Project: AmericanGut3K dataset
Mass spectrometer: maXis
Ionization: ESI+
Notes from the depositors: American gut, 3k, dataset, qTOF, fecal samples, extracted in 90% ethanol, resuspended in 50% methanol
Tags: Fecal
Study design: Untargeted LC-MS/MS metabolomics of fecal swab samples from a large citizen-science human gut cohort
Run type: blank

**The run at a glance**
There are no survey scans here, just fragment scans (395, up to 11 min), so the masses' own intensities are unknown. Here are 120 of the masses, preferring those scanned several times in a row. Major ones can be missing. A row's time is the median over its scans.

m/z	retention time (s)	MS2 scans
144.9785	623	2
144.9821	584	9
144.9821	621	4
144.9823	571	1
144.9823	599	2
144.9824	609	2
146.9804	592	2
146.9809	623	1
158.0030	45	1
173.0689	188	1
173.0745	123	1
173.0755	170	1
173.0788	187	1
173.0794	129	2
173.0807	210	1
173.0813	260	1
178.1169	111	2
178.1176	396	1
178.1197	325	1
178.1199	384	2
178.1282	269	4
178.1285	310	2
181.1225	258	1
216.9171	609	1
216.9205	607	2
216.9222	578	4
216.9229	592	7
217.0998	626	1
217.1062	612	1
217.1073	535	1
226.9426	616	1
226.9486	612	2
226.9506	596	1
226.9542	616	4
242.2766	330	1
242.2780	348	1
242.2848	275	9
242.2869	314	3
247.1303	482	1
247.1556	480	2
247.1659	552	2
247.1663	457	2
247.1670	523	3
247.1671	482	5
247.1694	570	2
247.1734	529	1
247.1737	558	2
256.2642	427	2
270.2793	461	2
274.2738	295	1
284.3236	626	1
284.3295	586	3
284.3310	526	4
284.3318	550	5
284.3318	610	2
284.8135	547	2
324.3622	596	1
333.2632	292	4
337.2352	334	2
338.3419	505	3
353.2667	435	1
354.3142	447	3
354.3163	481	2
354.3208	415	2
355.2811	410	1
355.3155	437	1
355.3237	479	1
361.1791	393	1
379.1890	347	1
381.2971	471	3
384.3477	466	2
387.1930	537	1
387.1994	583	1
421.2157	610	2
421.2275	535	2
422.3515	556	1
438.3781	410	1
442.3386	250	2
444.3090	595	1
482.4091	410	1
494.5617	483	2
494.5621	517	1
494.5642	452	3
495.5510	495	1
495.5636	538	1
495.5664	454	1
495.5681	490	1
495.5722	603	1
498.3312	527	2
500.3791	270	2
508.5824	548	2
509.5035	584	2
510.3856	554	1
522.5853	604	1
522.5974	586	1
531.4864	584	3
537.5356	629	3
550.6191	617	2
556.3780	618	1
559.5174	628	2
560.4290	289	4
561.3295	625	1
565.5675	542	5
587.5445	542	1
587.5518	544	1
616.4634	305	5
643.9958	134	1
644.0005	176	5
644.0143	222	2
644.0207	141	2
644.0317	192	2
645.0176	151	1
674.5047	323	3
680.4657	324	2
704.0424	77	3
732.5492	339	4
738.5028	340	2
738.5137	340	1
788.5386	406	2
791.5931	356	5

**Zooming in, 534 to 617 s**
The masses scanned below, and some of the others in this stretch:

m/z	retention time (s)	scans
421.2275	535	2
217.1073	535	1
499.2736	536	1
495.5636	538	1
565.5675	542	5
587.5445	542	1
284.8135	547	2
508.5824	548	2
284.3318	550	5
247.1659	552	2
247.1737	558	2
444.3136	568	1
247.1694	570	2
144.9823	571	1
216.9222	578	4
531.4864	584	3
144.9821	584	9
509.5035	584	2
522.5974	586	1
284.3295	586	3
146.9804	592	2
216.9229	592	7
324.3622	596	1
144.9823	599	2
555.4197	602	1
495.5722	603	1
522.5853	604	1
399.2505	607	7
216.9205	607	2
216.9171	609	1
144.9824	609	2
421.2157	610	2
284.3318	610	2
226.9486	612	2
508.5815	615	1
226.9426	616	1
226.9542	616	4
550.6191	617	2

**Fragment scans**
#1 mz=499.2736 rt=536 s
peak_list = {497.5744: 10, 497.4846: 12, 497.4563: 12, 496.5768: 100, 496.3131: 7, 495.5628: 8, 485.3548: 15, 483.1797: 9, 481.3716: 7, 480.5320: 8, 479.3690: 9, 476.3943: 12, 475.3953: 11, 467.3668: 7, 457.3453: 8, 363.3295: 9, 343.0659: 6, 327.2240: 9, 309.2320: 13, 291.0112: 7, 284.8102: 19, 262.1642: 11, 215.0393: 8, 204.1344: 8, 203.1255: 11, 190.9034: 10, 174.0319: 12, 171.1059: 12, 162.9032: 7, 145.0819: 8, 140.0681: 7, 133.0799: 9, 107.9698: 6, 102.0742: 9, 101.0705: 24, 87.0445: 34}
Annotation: By mass alone: 101.0705 C4H9N2O+, 87.0445 C4H7O2+. Formula: undetermined. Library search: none.

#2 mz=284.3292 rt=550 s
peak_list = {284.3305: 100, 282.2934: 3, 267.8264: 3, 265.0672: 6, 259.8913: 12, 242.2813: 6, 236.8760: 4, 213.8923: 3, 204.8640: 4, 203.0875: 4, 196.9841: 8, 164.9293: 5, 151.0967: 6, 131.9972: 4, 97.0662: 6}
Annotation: Best ion formula, uncertain: C19H42N+. A better scan would help confirm this.

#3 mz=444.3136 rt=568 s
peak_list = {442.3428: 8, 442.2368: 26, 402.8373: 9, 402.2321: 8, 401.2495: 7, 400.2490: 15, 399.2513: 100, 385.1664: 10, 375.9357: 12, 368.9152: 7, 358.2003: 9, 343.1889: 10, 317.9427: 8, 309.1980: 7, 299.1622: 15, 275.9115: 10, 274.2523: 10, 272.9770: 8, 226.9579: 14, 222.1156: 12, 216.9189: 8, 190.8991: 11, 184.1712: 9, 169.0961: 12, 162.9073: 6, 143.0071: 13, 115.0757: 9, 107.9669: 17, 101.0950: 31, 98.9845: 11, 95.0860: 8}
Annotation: By mass alone: 115.0757 C6H11O2+, 95.0860 C7H11+. Formula: undetermined. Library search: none.

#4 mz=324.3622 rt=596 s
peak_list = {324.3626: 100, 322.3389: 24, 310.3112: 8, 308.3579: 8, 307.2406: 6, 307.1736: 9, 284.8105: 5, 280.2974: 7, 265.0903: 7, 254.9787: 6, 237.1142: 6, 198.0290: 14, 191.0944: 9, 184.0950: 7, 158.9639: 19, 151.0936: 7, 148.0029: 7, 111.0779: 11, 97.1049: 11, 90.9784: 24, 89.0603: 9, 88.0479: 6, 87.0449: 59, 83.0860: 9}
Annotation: By mass alone: 89.0603 C4H9O2+, 87.0449 C4H7O2+, 83.0860 C6H11+. Formula: undetermined. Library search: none.

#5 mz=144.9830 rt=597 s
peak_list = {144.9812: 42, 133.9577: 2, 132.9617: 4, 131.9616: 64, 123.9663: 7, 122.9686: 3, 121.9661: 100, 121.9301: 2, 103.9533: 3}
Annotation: Likely inorganic or metal-containing ion.

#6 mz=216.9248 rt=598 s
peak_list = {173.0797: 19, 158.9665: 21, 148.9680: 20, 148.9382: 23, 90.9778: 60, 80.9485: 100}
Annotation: Likely salt cluster ion: C2O2ClF3Na3+.

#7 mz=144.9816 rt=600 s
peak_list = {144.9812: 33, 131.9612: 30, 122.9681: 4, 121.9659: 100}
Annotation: Likely inorganic or metal-containing ion.

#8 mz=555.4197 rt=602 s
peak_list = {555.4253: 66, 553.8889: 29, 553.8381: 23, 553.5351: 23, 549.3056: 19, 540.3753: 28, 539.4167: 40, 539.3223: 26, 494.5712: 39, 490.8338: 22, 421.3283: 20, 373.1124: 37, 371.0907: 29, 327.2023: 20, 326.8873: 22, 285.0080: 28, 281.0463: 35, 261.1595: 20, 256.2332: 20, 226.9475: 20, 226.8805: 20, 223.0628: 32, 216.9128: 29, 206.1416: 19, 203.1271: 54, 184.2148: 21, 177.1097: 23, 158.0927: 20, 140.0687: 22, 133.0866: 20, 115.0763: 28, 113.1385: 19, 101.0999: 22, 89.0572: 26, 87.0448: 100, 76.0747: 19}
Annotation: By mass alone: 133.0866 C6H13O3+, 87.0448 C4H7O2+, 76.0747 C3H10NO+. Often a marker: 133.0866 (polyethylene glycol unit); isomers are possible. Formula: undetermined. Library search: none.

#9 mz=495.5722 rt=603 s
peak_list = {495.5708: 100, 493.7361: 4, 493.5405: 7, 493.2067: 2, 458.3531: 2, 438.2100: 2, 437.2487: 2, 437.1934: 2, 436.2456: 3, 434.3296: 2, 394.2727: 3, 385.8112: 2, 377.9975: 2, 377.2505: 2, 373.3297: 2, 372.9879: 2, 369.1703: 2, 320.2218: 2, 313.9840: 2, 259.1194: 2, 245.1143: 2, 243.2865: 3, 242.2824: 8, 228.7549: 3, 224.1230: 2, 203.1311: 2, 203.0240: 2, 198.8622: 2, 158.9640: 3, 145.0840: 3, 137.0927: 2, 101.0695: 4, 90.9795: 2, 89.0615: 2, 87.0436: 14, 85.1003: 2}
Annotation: By mass alone: 87.0436 C4H7O2+, 85.1003 C6H13+. Formula: undetermined. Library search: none.

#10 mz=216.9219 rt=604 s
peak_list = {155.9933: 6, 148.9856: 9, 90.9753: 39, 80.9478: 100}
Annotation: Likely salt cluster ion: C2O2ClF3Na3+.

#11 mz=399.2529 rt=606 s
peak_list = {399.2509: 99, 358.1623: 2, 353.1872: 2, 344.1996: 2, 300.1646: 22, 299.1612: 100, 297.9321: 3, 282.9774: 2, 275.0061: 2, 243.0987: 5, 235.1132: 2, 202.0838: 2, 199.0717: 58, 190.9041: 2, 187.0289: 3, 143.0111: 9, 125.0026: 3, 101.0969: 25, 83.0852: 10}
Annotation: [M+H]+ of C18H39O7P, probably Tri(butoxyethyl)phosphate, CCCCOCCOP(=O)(OCCOCCCC)OCCOCCCC. A better scan would help confirm this.
Fragment ions:
  399.2509 precursor
  299.1612 C12H28O6P+ (*OP(=O)(OCCOCCCC)OCCOCCCC)
  243.0987 C8H20O6P+ loss of C10H20O
  199.0717 C6H16O5P+
  83.0852 C6H11+
Possible structures for C18H39O7P [M+H]+ (probability):
  79% Tri(butoxyethyl)phosphate, CCCCOCCOP(=O)(OCCOCCCC)OCCOCCCC
  21% not listed

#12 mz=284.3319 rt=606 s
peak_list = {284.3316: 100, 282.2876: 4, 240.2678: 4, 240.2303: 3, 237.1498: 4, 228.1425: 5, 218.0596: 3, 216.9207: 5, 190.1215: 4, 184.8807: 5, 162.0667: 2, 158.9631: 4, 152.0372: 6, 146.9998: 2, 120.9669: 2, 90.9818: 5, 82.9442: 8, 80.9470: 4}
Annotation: Best ion formula, uncertain: C19H42N+. A better scan would help confirm this.

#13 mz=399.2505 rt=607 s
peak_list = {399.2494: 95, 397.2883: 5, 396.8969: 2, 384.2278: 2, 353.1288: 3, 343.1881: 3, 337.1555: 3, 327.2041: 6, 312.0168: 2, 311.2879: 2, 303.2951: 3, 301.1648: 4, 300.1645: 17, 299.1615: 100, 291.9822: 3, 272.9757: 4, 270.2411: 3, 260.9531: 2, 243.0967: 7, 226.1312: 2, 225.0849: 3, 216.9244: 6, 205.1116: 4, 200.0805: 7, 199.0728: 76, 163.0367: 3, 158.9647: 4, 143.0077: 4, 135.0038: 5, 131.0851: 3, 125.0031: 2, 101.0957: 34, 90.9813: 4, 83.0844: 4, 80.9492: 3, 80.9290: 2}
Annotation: Likely Tri(butoxyethyl)phosphate, CCCCOCCOP(=O)(OCCOCCCC)OCCOCCCC or a close isomer (C18H39O7P, [M+H]+). Likely class: Organic phosphoric acids and derivatives. A better scan would help confirm this.
Fragment ions:
  399.2494 precursor
  299.1615 C12H28O6P+ loss of C6H12O
  199.0728 C6H16O5P+
  101.0957 C6H13O+
  83.0844 C6H11+
Possible structures for C18H39O7P [M+H]+ (probability):
  46% Tri(butoxyethyl)phosphate, CCCCOCCOP(=O)(OCCOCCCC)OCCOCCCC
  6% tris[1-(2-methylpropoxy)ethyl] phosphate, CC(C)COC(C)OP(=O)(OC(C)OCC(C)C)OC(C)OCC(C)C
  48% not listed

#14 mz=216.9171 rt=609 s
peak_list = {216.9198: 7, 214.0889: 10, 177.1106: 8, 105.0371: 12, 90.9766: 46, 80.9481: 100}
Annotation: Likely inorganic or metal-containing ion.

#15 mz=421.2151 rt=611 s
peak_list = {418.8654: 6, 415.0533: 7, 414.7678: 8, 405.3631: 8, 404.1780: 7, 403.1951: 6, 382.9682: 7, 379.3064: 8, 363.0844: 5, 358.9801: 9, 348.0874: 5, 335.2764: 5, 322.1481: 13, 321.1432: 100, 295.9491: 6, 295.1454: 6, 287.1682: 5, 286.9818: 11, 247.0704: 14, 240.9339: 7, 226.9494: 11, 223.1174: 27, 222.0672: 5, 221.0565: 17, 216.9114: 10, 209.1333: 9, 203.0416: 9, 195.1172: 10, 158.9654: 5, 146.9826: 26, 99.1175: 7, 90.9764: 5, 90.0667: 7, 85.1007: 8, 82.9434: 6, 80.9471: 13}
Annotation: By mass alone: 99.1175 C7H15+, 85.1007 C6H13+. Formula: undetermined. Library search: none.

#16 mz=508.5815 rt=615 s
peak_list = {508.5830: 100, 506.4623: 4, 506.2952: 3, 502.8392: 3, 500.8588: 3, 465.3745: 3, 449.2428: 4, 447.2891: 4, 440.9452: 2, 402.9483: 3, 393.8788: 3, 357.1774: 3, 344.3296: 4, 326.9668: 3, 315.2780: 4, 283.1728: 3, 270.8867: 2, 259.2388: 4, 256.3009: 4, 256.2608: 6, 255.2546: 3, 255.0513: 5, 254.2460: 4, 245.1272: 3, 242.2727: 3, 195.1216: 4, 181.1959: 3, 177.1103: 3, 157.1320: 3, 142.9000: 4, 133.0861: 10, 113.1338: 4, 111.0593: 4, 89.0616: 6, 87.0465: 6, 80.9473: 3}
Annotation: Best ion formula, uncertain: C35H74N+.

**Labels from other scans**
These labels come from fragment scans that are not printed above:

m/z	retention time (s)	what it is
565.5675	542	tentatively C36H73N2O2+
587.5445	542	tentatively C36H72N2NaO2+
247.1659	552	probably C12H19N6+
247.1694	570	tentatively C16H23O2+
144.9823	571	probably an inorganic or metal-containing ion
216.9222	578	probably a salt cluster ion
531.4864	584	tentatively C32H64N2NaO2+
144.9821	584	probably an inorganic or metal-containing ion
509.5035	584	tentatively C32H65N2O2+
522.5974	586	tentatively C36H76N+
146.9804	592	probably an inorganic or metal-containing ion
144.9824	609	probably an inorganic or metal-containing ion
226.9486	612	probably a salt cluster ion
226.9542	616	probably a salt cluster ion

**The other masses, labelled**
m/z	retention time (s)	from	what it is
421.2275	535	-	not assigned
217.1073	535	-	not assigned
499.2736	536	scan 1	not assigned
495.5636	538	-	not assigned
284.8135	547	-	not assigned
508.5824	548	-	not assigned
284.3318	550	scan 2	tentatively C19H42N+
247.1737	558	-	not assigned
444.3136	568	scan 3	not assigned
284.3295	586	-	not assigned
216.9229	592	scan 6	probably a salt cluster ion
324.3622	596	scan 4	not assigned
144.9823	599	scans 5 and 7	probably an inorganic or metal-containing ion
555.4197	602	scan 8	not assigned
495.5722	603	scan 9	not assigned
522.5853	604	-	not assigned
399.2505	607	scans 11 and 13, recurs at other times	likely Tri(butoxyethyl)phosphate, C18H39O7P [M+H]+, usually a lab contaminant (perhaps background, or a peak's tail)
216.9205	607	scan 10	probably a salt cluster ion
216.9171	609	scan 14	probably an inorganic or metal-containing ion
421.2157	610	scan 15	not assigned
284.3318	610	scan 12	tentatively C19H42N+
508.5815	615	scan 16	tentatively C35H74N+
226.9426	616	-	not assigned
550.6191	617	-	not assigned